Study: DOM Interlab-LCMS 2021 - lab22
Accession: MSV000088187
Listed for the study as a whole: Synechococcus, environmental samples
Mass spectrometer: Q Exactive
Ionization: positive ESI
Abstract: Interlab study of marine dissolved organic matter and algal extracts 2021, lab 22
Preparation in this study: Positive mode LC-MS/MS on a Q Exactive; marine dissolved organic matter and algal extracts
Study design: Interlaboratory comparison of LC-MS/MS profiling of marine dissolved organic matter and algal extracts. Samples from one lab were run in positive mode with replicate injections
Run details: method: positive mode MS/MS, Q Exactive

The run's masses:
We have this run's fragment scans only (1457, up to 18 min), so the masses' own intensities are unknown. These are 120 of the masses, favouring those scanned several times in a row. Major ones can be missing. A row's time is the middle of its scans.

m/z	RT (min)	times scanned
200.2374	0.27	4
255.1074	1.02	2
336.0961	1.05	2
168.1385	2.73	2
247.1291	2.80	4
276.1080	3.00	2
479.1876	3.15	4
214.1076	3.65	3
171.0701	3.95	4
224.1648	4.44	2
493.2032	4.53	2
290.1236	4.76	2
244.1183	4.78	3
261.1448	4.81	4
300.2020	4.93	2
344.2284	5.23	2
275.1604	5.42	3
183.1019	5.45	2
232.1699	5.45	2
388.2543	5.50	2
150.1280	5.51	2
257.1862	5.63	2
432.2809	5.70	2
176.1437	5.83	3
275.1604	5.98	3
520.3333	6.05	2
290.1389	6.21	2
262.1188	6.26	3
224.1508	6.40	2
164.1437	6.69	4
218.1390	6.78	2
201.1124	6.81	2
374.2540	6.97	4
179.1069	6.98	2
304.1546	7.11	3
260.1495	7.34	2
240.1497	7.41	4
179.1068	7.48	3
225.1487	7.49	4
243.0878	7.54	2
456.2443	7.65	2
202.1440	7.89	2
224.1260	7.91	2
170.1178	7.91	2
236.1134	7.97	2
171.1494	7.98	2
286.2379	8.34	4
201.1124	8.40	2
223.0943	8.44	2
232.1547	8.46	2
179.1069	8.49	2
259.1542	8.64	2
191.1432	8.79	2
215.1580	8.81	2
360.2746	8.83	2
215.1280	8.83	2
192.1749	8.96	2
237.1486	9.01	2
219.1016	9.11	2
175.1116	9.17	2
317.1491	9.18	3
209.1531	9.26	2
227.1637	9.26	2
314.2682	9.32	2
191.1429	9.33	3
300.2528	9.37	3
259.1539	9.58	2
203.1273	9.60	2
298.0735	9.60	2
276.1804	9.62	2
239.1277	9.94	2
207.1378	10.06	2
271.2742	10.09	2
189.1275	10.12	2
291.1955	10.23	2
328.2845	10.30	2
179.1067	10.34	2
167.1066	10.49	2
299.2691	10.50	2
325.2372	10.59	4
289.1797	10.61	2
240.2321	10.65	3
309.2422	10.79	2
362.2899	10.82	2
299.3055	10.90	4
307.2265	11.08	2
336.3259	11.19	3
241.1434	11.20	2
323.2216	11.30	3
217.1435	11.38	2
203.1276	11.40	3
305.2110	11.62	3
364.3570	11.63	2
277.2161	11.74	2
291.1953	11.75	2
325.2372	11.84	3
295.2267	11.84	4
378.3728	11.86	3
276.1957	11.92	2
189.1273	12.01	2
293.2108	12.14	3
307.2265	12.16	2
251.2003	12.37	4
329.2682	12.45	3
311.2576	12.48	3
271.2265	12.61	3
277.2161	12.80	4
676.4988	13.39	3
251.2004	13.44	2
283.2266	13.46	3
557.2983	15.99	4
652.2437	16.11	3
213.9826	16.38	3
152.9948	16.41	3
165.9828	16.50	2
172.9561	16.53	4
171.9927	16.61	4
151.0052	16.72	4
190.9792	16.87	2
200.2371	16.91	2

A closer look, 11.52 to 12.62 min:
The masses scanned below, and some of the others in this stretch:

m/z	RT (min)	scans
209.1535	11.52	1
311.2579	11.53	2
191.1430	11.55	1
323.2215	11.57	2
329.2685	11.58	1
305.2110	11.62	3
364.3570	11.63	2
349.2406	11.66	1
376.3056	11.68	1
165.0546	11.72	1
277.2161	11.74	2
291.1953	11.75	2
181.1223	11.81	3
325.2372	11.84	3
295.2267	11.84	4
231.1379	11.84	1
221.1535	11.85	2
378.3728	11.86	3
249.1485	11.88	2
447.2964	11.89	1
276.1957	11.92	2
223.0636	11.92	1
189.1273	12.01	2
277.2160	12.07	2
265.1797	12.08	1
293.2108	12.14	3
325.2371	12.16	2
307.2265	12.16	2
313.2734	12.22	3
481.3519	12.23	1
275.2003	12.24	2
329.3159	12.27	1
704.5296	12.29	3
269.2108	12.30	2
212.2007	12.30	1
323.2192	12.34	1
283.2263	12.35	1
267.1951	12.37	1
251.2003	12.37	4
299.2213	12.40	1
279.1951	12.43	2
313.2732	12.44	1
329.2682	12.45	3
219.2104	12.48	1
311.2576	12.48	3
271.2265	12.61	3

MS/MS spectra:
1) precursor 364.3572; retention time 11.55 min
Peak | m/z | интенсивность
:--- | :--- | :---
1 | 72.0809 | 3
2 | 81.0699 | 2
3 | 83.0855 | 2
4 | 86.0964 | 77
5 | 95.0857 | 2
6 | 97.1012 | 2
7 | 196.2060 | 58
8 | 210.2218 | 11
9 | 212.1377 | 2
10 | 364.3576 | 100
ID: Best ion formula, uncertain: C24H46NO+. (p = 0.84).
Peak formulas, by exact mass: m/z 364.3576 C24H46NO+ (precursor); m/z 210.2218 C14H28N+; m/z 196.2060 C13H26N+; m/z 86.0964 C5H12N+

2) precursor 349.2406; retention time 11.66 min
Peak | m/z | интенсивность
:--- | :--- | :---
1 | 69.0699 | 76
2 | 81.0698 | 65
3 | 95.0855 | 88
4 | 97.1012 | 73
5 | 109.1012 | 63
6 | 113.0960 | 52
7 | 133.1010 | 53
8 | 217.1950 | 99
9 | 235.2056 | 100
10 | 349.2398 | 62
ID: Ranked ion formulas (unconfirmed): C18H37O4S+ 0.86. Top candidate: [M+H]+ of C18H36O4S. If C18H37O4S+: peaks explained: 235.2056 C16H27O+, 217.1950 C16H25+, 133.1010 C10H13+, 113.0960 C7H13O+, 109.1012 C8H13+, 97.1012 C7H13+, 95.0855 C7H11+, 81.0698 C6H9+, 69.0699 C5H9+.

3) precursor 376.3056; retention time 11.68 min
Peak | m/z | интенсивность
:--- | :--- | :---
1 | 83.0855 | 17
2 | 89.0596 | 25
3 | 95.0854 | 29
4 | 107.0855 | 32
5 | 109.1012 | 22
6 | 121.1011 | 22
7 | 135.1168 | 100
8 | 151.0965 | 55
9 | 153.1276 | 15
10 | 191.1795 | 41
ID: Likely formula C20H38O5 ([M+NH4]+, ion C20H42NO5+). (p = 0.89).
Peak formulas, by exact mass: m/z 191.1795 C14H23+; m/z 153.1276 C10H17O+; m/z 151.0965 C6H15O4+; m/z 135.1168 C10H15+; m/z 121.1011 C9H13+; m/z 109.1012 C8H13+; m/z 107.0855 C8H11+; m/z 95.0854 C7H11+; m/z 83.0855 C6H11+

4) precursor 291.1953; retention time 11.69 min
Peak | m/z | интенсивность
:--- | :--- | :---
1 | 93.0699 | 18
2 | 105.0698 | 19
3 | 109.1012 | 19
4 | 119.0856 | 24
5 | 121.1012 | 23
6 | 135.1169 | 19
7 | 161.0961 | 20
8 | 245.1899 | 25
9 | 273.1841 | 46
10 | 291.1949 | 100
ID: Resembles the [M+H]+ spectrum of 1,7,7-Trimethyl-1,2,3,3a,5a,6,7,8-Octahydrocyclopenta[c]pentalene-4-Carboxylic Acid (CC1CCC2C(C(=O)O)=CC3CC(C)(C)CC132, m/z 235.1693); the precursor differs by +C3H4O. 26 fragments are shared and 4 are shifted. Formula C18H26O3, [M+H]+. The formula is firmer than the structure.
Peak formulas, by exact mass: m/z 291.1949 C18H27O3+ (precursor); m/z 273.1841 C18H25O2+; m/z 245.1899 C17H25O+; m/z 161.0961 C11H13O+; m/z 135.1169 C10H15+; m/z 121.1012 C9H13+; m/z 119.0856 C9H11+; m/z 109.1012 C8H13+; m/z 105.0698 C8H9+; m/z 93.0699 C7H9+

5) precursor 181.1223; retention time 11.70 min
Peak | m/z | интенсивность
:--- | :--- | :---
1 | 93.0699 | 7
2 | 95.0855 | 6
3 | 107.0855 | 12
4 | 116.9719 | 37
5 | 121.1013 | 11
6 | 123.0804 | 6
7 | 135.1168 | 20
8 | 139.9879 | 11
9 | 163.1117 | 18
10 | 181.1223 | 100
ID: Ion formula C11H17O2+; adduct and structure open. (p = 1.00).
Peak formulas, by exact mass: m/z 181.1223 C11H17O2+ (precursor); m/z 163.1117 C11H15O+; m/z 135.1168 C10H15+; m/z 123.0804 C8H11O+; m/z 121.1013 C9H13+; m/z 107.0855 C8H11+; m/z 95.0855 C7H11+; m/z 93.0699 C7H9+

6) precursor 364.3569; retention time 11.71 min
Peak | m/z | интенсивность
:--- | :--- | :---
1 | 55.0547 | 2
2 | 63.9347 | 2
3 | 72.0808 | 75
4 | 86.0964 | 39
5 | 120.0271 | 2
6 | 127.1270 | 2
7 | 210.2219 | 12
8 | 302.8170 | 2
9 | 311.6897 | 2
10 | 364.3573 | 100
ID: Ion formula C24H46NO+; adduct and structure open. (p = 1.00).
Candidates for C24H47NO2 [M+H-H2O]+, with the chance of each: 3-methyl-2-[[(Z)-octadec-9-enyl]amino]pentanoic acid, CCCCCCCCC=CCCCCCCCCNC(C(=O)O)C(C)CC: 8%; 4-methyl-2-[[(Z)-octadec-9-enyl]amino]pentanoic acid, CCCCCCCCC=CCCCCCCCCNC(CC(C)C)C(=O)O: 5%; none of these: 87%
Peak formulas, by exact mass: m/z 364.3573 C24H46NO+ (precursor); m/z 210.2219 C14H28N+; m/z 86.0964 C5H12N+; m/z 72.0808 C4H10N+

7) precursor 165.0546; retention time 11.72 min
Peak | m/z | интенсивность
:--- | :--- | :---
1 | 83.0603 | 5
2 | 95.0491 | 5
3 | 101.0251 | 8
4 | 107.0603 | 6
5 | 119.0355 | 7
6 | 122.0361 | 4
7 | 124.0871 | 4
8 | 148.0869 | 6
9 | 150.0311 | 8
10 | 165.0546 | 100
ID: Ion formula C9H9O3+; adduct and structure open.

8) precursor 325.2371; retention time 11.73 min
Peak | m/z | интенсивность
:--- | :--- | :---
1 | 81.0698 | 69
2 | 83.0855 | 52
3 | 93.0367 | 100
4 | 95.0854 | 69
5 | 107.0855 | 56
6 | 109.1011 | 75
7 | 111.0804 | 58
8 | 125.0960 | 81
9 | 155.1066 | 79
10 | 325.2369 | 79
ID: Ion formula C19H33O4+; adduct and structure open. (p = 0.99).
Peak formulas, by exact mass: m/z 325.2369 C19H33O4+ (precursor); m/z 155.1066 C9H15O2+; m/z 125.0960 C8H13O+; m/z 111.0804 C7H11O+; m/z 109.1011 C8H13+; m/z 107.0855 C8H11+; m/z 95.0854 C7H11+; m/z 83.0855 C6H11+; m/z 81.0698 C6H9+

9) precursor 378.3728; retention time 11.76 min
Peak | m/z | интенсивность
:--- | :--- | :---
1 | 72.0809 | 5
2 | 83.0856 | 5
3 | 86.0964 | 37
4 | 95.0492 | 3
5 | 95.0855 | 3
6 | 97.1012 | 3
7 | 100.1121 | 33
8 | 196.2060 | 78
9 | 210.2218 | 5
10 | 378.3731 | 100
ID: Best ion formula, uncertain: C25H48NO+. (p = 0.90).
Peak formulas, by exact mass: m/z 378.3731 C25H48NO+ (precursor); m/z 210.2218 C14H28N+; m/z 196.2060 C13H26N+; m/z 100.1121 C6H14N+; m/z 95.0855 C7H11+; m/z 95.0492 C6H7O+; m/z 86.0964 C5H12N+; m/z 83.0856 C6H11+; m/z 72.0809 C4H10N+

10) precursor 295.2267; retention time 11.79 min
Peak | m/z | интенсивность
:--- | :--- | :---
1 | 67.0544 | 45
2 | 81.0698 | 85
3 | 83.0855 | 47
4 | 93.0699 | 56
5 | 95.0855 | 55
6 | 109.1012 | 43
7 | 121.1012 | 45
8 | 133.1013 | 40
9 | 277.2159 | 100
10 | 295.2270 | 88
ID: Ion formula C18H31O3+; adduct and structure open. (p = 1.00).
Peak formulas, by exact mass: m/z 295.2270 C18H31O3+ (precursor); m/z 277.2159 C18H29O2+; m/z 133.1013 C10H13+; m/z 121.1012 C9H13+; m/z 109.1012 C8H13+; m/z 95.0855 C7H11+; m/z 93.0699 C7H9+; m/z 83.0855 C6H11+; m/z 81.0698 C6H9+; m/z 67.0544 C5H7+

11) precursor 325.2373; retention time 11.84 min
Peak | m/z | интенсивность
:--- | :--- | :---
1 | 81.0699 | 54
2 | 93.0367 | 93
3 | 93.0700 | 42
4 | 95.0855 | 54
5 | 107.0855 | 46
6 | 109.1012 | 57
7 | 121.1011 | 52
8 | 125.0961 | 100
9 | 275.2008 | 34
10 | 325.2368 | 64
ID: Ion formula C19H33O4+; adduct and structure open. (p = 0.99).
Peak formulas, by exact mass: m/z 325.2368 C19H33O4+ (precursor); m/z 275.2008 C18H27O2+; m/z 125.0961 C8H13O+; m/z 121.1011 C9H13+; m/z 109.1012 C8H13+; m/z 107.0855 C8H11+; m/z 95.0855 C7H11+; m/z 93.0700 C7H9+; m/z 81.0699 C6H9+

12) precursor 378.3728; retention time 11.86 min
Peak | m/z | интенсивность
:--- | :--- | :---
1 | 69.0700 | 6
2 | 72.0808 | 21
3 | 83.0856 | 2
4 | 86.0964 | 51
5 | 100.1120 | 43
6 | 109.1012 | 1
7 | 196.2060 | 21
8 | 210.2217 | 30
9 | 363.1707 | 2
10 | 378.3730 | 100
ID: Best ion formula, uncertain: C25H48NO+. (p = 0.69).
Peak formulas, by exact mass: m/z 378.3730 C25H48NO+ (precursor); m/z 210.2217 C14H28N+; m/z 196.2060 C13H26N+; m/z 100.1120 C6H14N+; m/z 86.0964 C5H12N+; m/z 83.0856 C6H11+; m/z 72.0808 C4H10N+; m/z 69.0700 C5H9+

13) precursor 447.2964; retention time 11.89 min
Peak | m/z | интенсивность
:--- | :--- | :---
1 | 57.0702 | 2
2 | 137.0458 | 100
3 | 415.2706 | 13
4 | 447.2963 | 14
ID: Precursor loses CH4O to 415.2706. Small ions: 137.0458 C5H5N4O+. Ranked ion formulas (unconfirmed): C24H39N4O4+ 0.35.

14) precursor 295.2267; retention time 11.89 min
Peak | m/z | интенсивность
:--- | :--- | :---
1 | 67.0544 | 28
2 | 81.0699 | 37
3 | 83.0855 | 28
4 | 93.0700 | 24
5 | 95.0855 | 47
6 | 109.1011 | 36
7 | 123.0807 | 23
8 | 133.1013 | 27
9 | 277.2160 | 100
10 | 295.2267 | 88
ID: Ion formula C18H31O3+; adduct and structure open. (p = 1.00).
Peak formulas, by exact mass: m/z 295.2267 C18H31O3+ (precursor); m/z 277.2160 C18H29O2+; m/z 133.1013 C10H13+; m/z 123.0807 C8H11O+; m/z 109.1011 C8H13+; m/z 95.0855 C7H11+; m/z 93.0700 C7H9+; m/z 83.0855 C6H11+; m/z 81.0699 C6H9+; m/z 67.0544 C5H7+

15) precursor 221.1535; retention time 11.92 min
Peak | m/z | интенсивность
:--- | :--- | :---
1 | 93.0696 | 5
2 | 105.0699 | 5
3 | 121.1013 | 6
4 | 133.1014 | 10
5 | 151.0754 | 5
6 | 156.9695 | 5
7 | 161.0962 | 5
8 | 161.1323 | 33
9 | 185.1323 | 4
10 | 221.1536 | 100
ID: Ion formula C14H21O2+; adduct and structure open. (p = 1.00).
Peak formulas, by exact mass: m/z 221.1536 C14H21O2+ (precursor); m/z 185.1323 C14H17+; m/z 161.1323 C12H17+; m/z 161.0962 C11H13O+; m/z 151.0754 C9H11O2+; m/z 133.1014 C10H13+; m/z 121.1013 C9H13+; m/z 105.0699 C8H9+; m/z 93.0696 C7H9+

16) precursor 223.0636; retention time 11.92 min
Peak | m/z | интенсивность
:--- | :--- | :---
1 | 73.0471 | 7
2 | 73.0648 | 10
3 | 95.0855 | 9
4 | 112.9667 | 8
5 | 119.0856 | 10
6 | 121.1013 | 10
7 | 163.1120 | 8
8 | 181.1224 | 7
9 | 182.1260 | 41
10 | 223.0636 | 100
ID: Small ions: 119.0856 C9H11+, 95.0855 C7H11+, 73.0648 C4H9O+.

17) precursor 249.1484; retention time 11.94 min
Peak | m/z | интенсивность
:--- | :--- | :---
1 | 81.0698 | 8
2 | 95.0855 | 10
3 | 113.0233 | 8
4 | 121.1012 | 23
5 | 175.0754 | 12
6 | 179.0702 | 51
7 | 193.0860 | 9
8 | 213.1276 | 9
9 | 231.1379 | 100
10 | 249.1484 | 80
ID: Likely formula C15H20O3 ([M+H]+, ion C15H21O3+). (p = 0.77).
Peak formulas, by exact mass: m/z 249.1484 C15H21O3+ (precursor); m/z 231.1379 C15H19O2+; m/z 213.1276 C15H17O+; m/z 193.0860 C11H13O3+; m/z 179.0702 C10H11O3+; m/z 175.0754 C11H11O2+; m/z 121.1012 C9H13+; m/z 113.0233 C5H5O3+; m/z 95.0855 C7H11+; m/z 81.0698 C6H9+

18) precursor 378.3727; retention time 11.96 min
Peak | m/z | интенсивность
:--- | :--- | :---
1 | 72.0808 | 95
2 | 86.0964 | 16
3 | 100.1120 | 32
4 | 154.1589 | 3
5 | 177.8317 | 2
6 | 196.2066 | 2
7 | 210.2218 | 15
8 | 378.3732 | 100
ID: Likely formula C25H47NO ([M+H]+, ion C25H48NO+). (p = 0.73).
Peak formulas, by exact mass: m/z 378.3732 C25H48NO+ (precursor); m/z 210.2218 C14H28N+; m/z 100.1120 C6H14N+; m/z 86.0964 C5H12N+; m/z 72.0808 C4H10N+

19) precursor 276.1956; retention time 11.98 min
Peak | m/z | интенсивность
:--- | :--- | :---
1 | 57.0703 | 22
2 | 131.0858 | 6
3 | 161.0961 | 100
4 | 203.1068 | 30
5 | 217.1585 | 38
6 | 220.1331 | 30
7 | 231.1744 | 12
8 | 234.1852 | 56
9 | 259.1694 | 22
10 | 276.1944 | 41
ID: Ion formula C17H26NO2+; adduct and structure open. (p = 0.98).
Peak formulas, by exact mass: m/z 276.1944 C17H26NO2+ (precursor); m/z 259.1694 C17H23O2+; m/z 234.1852 C15H24NO+; m/z 231.1744 C16H23O+; m/z 220.1331 C13H18NO2+; m/z 217.1585 C15H21O+; m/z 203.1068 C13H15O2+; m/z 161.0961 C11H13O+; m/z 131.0858 C10H11+; m/z 57.0703 C4H9+

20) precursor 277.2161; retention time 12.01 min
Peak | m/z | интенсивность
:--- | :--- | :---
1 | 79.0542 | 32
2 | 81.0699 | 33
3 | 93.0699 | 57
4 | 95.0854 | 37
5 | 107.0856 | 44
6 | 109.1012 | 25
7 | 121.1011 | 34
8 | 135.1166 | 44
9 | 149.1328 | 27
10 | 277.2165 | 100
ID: Ion formula C18H29O2+; adduct and structure open. (p = 1.00).
Peak formulas, by exact mass: m/z 277.2165 C18H29O2+ (precursor); m/z 149.1328 C11H17+; m/z 135.1166 C10H15+; m/z 121.1011 C9H13+; m/z 109.1012 C8H13+; m/z 107.0856 C8H11+; m/z 95.0854 C7H11+; m/z 93.0699 C7H9+; m/z 81.0699 C6H9+; m/z 79.0542 C6H7+

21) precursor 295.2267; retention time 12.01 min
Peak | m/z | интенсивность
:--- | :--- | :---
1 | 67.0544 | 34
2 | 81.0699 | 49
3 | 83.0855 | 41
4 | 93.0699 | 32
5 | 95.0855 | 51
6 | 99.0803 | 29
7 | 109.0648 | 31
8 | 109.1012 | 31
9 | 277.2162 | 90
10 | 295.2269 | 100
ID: Ion formula C18H31O3+; adduct and structure open. (p = 1.00).
Peak formulas, by exact mass: m/z 295.2269 C18H31O3+ (precursor); m/z 277.2162 C18H29O2+; m/z 109.1012 C8H13+; m/z 109.0648 C7H9O+; m/z 99.0803 C6H11O+; m/z 95.0855 C7H11+; m/z 93.0699 C7H9+; m/z 83.0855 C6H11+; m/z 81.0699 C6H9+; m/z 67.0544 C5H7+

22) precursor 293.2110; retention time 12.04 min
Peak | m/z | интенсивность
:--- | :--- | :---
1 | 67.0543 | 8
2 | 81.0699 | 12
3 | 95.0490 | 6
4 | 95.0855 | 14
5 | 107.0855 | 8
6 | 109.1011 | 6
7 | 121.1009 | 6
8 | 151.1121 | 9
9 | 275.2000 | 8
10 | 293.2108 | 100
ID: Ion formula C18H29O3+; adduct and structure open. (p = 1.00). Likely class: Fatty Acyls.
Peak formulas, by exact mass: m/z 293.2108 C18H29O3+ (precursor); m/z 275.2000 C18H27O2+; m/z 151.1121 C10H15O+; m/z 121.1009 C9H13+; m/z 109.1011 C8H13+; m/z 107.0855 C8H11+; m/z 95.0855 C7H11+; m/z 95.0490 C6H7O+; m/z 81.0699 C6H9+; m/z 67.0543 C5H7+

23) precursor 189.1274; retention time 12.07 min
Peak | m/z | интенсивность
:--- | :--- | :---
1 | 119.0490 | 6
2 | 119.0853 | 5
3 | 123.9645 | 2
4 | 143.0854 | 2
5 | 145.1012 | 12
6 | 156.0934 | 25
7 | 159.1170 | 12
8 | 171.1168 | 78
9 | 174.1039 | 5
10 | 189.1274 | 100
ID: Ion formula C13H17O+; adduct and structure open. (p = 1.00).
Peak formulas, by exact mass: m/z 189.1274 C13H17O+ (precursor); m/z 171.1168 C13H15+; m/z 159.1170 C12H15+; m/z 156.0934 C12H12+•; m/z 145.1012 C11H13+; m/z 119.0853 C9H11+; m/z 119.0490 C8H7O+

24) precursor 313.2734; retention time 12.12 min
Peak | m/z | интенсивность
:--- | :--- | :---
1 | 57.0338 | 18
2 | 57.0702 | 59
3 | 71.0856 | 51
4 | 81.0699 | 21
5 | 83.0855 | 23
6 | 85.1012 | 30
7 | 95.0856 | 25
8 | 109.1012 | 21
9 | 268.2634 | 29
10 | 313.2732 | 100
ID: Ion formula C19H37O3+; adduct and structure open. (p = 1.00).
Peak formulas, by exact mass: m/z 313.2732 C19H37O3+ (precursor); m/z 109.1012 C8H13+; m/z 95.0856 C7H11+; m/z 85.1012 C6H13+; m/z 83.0855 C6H11+; m/z 81.0699 C6H9+; m/z 71.0856 C5H11+; m/z 57.0702 C4H9+; m/z 57.0338 C3H5O+

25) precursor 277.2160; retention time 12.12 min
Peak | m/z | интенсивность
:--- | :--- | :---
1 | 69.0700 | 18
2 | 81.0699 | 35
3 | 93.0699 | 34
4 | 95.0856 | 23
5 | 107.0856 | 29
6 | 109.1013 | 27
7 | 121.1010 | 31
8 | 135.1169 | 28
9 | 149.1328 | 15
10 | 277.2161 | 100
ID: Ion formula C18H29O2+; adduct and structure open. (p = 1.00). Likely class: Fatty Acyls.
Peak formulas, by exact mass: m/z 277.2161 C18H29O2+ (precursor); m/z 149.1328 C11H17+; m/z 135.1169 C10H15+; m/z 121.1010 C9H13+; m/z 109.1013 C8H13+; m/z 107.0856 C8H11+; m/z 95.0856 C7H11+; m/z 93.0699 C7H9+; m/z 81.0699 C6H9+; m/z 69.0700 C5H9+

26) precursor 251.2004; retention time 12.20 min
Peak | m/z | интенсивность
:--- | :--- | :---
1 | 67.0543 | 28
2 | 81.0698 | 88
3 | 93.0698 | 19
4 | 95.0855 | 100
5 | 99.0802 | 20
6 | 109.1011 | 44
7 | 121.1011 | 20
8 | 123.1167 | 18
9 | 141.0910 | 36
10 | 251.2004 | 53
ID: Ion formula C16H27O2+; adduct and structure open. (p = 1.00).
Peak formulas, by exact mass: m/z 251.2004 C16H27O2+ (precursor); m/z 141.0910 C8H13O2+; m/z 123.1167 C9H15+; m/z 121.1011 C9H13+; m/z 109.1011 C8H13+; m/z 99.0802 C6H11O+; m/z 95.0855 C7H11+; m/z 93.0698 C7H9+; m/z 81.0698 C6H9+; m/z 67.0543 C5H7+

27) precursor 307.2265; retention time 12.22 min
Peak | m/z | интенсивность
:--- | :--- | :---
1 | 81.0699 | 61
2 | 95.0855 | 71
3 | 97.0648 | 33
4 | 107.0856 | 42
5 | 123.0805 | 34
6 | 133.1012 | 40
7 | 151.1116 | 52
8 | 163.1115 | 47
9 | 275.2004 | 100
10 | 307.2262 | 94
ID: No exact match. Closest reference: FA 18:2;O3 ([M+H-2H2O]+ 293.2111), shifted by +14.0157 (+CH2). 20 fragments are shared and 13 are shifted. That gives C19H31O3+. Suggests one more CH2 (methylated form or homolog). The scaffold is a hypothesis.
Peak formulas, by exact mass: m/z 307.2262 C19H31O3+ (precursor); m/z 275.2004 C18H27O2+; m/z 163.1115 C11H15O+; m/z 151.1116 C10H15O+; m/z 133.1012 C10H13+; m/z 123.0805 C8H11O+; m/z 107.0856 C8H11+; m/z 97.0648 C6H9O+; m/z 95.0855 C7H11+; m/z 81.0699 C6H9+

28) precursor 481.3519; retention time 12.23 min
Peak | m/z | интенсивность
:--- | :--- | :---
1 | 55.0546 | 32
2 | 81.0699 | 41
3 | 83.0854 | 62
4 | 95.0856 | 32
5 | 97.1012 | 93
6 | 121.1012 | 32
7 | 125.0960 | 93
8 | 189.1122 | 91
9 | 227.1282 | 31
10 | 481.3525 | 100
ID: Best ion formula, uncertain: C28H49O6+. (p = 0.81).
Peak formulas, by exact mass: m/z 481.3525 C28H49O6+ (precursor); m/z 227.1282 C12H19O4+; m/z 189.1122 C9H17O4+; m/z 125.0960 C8H13O+; m/z 121.1012 C9H13+; m/z 97.1012 C7H13+; m/z 95.0856 C7H11+; m/z 83.0854 C6H11+; m/z 81.0699 C6H9+; m/z 55.0546 C4H7+

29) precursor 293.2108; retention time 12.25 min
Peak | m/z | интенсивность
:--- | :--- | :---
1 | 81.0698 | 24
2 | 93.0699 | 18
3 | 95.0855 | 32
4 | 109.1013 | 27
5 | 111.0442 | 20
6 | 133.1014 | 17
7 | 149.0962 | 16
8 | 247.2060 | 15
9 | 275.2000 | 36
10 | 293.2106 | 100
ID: Ion formula C18H29O3+; adduct and structure open. (p = 1.00). Likely class: Fatty Acyls.
Peak formulas, by exact mass: m/z 293.2106 C18H29O3+ (precursor); m/z 275.2000 C18H27O2+; m/z 247.2060 C17H27O+; m/z 149.0962 C10H13O+; m/z 133.1014 C10H13+; m/z 111.0442 C6H7O2+; m/z 109.1013 C8H13+; m/z 95.0855 C7H11+; m/z 93.0699 C7H9+; m/z 81.0698 C6H9+

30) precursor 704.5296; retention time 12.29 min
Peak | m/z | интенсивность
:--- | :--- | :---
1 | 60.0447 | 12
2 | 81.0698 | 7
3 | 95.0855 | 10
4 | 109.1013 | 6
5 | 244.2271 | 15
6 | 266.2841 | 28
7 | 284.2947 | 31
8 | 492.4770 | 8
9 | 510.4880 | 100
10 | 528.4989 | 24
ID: [M+H]+ of C38H73NO10; a weak lead is Alpha-Galactouronosylceramide II, CCCCCCCCCCCCCCCC(O)C(COC1OC(C(=O)O)C(O)C(O)C1O)NC(=O)C(O)CCCCCCCCCCCC or something close to it. (p = 0.70). Likely class: Sphingolipids.
Peak formulas, by exact mass: m/z 528.4989 C32H66NO4+; m/z 510.4880 C32H64NO3+; m/z 492.4770 C32H62NO2+; m/z 284.2947 C18H38NO+; m/z 266.2841 C18H36N+; m/z 244.2271 C14H30NO2+; m/z 109.1013 C8H13+; m/z 95.0855 C7H11+; m/z 81.0698 C6H9+; m/z 60.0447 C2H6NO+

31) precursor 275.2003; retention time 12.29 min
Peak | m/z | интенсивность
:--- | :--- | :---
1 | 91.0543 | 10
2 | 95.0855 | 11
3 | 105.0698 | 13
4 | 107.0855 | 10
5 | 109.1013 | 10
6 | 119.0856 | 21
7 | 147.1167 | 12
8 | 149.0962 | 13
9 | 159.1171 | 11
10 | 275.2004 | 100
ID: Ion formula C18H27O2+; adduct and structure open. (p = 1.00). Likely class: Fatty Acyls.
Peak formulas, by exact mass: m/z 275.2004 C18H27O2+ (precursor); m/z 159.1171 C12H15+; m/z 149.0962 C10H13O+; m/z 147.1167 C11H15+; m/z 119.0856 C9H11+; m/z 109.1013 C8H13+; m/z 107.0855 C8H11+; m/z 105.0698 C8H9+; m/z 95.0855 C7H11+; m/z 91.0543 C7H7+

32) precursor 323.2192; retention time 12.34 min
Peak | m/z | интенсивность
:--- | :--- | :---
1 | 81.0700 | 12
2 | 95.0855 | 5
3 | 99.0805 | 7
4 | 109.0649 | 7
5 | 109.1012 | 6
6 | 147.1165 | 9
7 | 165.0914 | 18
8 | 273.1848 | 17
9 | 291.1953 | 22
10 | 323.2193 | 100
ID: Small ions: 109.1012 C8H13+, 109.0649 C7H9O+, 99.0805 C6H11O+, 95.0855 C7H11+, 81.0700 C6H9+.

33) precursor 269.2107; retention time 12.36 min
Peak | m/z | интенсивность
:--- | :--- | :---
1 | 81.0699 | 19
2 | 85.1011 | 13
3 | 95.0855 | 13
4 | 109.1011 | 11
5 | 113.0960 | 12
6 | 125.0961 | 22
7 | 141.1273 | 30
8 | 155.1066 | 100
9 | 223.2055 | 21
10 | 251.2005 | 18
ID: Tentatively the lipid FA 16:2;O (C16H28O3, [M+H]+). (p = 0.55).
Peak formulas, by exact mass: m/z 251.2005 C16H27O2+; m/z 223.2055 C15H27O+; m/z 155.1066 C9H15O2+; m/z 141.1273 C9H17O+; m/z 125.0961 C8H13O+; m/z 113.0960 C7H13O+; m/z 109.1011 C8H13+; m/z 95.0855 C7H11+; m/z 85.1011 C6H13+; m/z 81.0699 C6H9+

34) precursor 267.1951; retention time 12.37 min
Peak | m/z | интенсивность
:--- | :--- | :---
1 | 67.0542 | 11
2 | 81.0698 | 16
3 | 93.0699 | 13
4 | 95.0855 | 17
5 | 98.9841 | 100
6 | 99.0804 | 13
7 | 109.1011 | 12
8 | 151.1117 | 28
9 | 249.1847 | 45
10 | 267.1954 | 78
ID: Ion formula C16H27O3+; adduct and structure open. (p = 0.99).
Peak formulas, by exact mass: m/z 267.1954 C16H27O3+ (precursor); m/z 249.1847 C16H25O2+; m/z 151.1117 C10H15O+; m/z 109.1011 C8H13+; m/z 99.0804 C6H11O+; m/z 95.0855 C7H11+; m/z 93.0699 C7H9+; m/z 81.0698 C6H9+; m/z 67.0542 C5H7+

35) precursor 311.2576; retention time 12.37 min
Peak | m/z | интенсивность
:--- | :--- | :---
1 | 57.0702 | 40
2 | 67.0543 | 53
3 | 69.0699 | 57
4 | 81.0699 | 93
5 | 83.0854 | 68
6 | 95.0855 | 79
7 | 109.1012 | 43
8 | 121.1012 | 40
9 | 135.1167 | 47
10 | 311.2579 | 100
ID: Ion formula C19H35O3+; adduct and structure open. (p = 1.00). Likely class: Glycerolipids.
Peak formulas, by exact mass: m/z 311.2579 C19H35O3+ (precursor); m/z 135.1167 C10H15+; m/z 121.1012 C9H13+; m/z 109.1012 C8H13+; m/z 95.0855 C7H11+; m/z 83.0854 C6H11+; m/z 81.0699 C6H9+; m/z 69.0699 C5H9+; m/z 67.0543 C5H7+; m/z 57.0702 C4H9+

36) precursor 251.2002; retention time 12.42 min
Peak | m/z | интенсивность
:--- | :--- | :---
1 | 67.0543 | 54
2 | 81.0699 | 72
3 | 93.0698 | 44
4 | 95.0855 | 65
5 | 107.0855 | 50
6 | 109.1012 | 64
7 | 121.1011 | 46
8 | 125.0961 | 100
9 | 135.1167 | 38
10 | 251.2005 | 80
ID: Elutes with scan 33, and the two masses fit one molecule, C16H28O3, as [M+H]+ there and [M+H-H2O]+ here. So this ion is probably C16H27O2+.
Peak formulas, by exact mass: m/z 251.2005 C16H27O2+ (precursor); m/z 135.1167 C10H15+; m/z 125.0961 C8H13O+; m/z 121.1011 C9H13+; m/z 109.1012 C8H13+; m/z 107.0855 C8H11+; m/z 95.0855 C7H11+; m/z 93.0698 C7H9+; m/z 81.0699 C6H9+; m/z 67.0543 C5H7+

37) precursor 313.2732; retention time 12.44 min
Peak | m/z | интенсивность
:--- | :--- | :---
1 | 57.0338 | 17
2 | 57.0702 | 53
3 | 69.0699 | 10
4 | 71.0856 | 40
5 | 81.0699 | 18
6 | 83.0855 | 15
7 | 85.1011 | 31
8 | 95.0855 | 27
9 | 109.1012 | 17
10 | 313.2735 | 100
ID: Ion formula C19H37O3+; adduct and structure open. (p = 1.00). Likely class: Glycerolipids.
Peak formulas, by exact mass: m/z 313.2735 C19H37O3+ (precursor); m/z 109.1012 C8H13+; m/z 95.0855 C7H11+; m/z 85.1011 C6H13+; m/z 83.0855 C6H11+; m/z 81.0699 C6H9+; m/z 71.0856 C5H11+; m/z 69.0699 C5H9+; m/z 57.0702 C4H9+; m/z 57.0338 C3H5O+

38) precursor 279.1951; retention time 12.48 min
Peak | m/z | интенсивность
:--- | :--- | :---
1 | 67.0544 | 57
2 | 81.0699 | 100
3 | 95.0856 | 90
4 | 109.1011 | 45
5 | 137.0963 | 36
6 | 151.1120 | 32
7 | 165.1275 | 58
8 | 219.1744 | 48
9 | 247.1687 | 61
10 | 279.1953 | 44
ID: Ion formula C17H27O3+; adduct and structure open. (p = 0.96).
Peak formulas, by exact mass: m/z 279.1953 C17H27O3+ (precursor); m/z 247.1687 C16H23O2+; m/z 219.1744 C15H23O+; m/z 165.1275 C11H17O+; m/z 151.1120 C10H15O+; m/z 137.0963 C9H13O+; m/z 109.1011 C8H13+; m/z 95.0856 C7H11+; m/z 81.0699 C6H9+; m/z 67.0544 C5H7+

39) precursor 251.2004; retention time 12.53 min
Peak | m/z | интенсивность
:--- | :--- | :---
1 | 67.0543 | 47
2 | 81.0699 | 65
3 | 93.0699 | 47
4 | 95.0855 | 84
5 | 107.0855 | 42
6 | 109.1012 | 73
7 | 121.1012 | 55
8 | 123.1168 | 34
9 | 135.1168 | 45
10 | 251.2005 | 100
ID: Comes out with scan 33, and the two masses fit one molecule, C16H28O3, as [M+H]+ there and [M+H-H2O]+ here. So this ion is probably C16H27O2+.
Peak formulas, by exact mass: m/z 251.2005 C16H27O2+ (precursor); m/z 135.1168 C10H15+; m/z 123.1168 C9H15+; m/z 121.1012 C9H13+; m/z 109.1012 C8H13+; m/z 107.0855 C8H11+; m/z 95.0855 C7H11+; m/z 93.0699 C7H9+; m/z 81.0699 C6H9+; m/z 67.0543 C5H7+

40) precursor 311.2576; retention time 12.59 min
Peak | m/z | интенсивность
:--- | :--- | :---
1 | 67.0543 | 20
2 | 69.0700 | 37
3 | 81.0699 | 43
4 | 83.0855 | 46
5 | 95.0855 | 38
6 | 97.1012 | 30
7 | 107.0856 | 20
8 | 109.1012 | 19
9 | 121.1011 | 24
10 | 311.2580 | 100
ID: Ion formula C19H35O3+; adduct and structure open. (p = 1.00). Likely class: Glycerolipids.
Peak formulas, by exact mass: m/z 311.2580 C19H35O3+ (precursor); m/z 121.1011 C9H13+; m/z 109.1012 C8H13+; m/z 107.0856 C8H11+; m/z 97.1012 C7H13+; m/z 95.0855 C7H11+; m/z 83.0855 C6H11+; m/z 81.0699 C6H9+; m/z 69.0700 C5H9+; m/z 67.0543 C5H7+

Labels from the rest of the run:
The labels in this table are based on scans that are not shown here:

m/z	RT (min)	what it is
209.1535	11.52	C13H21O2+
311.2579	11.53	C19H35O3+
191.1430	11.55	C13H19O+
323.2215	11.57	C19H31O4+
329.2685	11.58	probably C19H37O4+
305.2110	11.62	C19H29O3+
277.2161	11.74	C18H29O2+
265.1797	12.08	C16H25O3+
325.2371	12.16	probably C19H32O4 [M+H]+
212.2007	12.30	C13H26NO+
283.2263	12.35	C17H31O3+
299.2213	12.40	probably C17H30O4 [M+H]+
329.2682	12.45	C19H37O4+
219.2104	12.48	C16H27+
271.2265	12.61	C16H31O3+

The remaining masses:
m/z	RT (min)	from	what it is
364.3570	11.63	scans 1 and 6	tentatively C24H46NO+
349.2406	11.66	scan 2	unknown
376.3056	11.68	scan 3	probably C20H38O5 [M+NH4]+
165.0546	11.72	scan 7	probably C9H9O3+
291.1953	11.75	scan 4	probably C18H26O3 [M+H]+
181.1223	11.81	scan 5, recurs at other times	C11H17O2+ (perhaps background, or a peak's tail)
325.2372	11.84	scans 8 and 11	C19H33O4+
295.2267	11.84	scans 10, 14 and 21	C18H31O3+
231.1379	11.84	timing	probably [M+H-H2O]+ of the molecule that gives 249.1485 (C15H20O3)
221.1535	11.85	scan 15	C14H21O2+
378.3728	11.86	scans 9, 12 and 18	probably C25H47NO [M+H]+
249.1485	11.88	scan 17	probably C15H20O3 [M+H]+
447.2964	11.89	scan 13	unknown
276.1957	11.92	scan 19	C17H26NO2+
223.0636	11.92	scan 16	unknown
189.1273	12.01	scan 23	C13H17O+
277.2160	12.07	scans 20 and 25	C18H29O2+
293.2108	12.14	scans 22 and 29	C18H29O3+
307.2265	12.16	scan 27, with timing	probably [M+H-H2O]+ of the molecule that gives 325.2371 (C19H32O4)
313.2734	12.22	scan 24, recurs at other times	C19H37O3+ (perhaps background, or a peak's tail)
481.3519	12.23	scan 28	tentatively C28H49O6+
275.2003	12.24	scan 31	C18H27O2+
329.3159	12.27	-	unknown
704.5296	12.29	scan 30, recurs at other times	tentatively Alpha-Galactouronosylceramide II or an isomer, C38H73NO10 [M+H]+ (perhaps background, or a peak's tail)
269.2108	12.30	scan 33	tentatively FA 16:2;O, C16H28O3 [M+H]+
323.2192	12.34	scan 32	unknown
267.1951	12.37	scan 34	C16H27O3+
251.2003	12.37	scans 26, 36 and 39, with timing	probably [M+H-H2O]+ of the molecule that gives 269.2108 (tentatively FA 16:2;O)
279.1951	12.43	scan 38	C17H27O3+
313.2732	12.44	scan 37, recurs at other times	C19H37O3+ (perhaps background, or a peak's tail)
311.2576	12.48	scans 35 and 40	C19H35O3+

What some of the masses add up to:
- At 11.88 min, 2 masses probably come from one molecule, C15H20O3: 249.1485 [M+H]+ and 231.1379 [M+H-H2O]+.
- At 12.16 min, 2 masses probably come from one molecule, C19H32O4: 325.2371 [M+H]+ and 307.2265 [M+H-H2O]+.
- At 12.30 min, 2 masses probably come from one molecule, tentatively FA 16:2;O (C16H28O3): 269.2108 [M+H]+ and 251.2003 [M+H-H2O]+.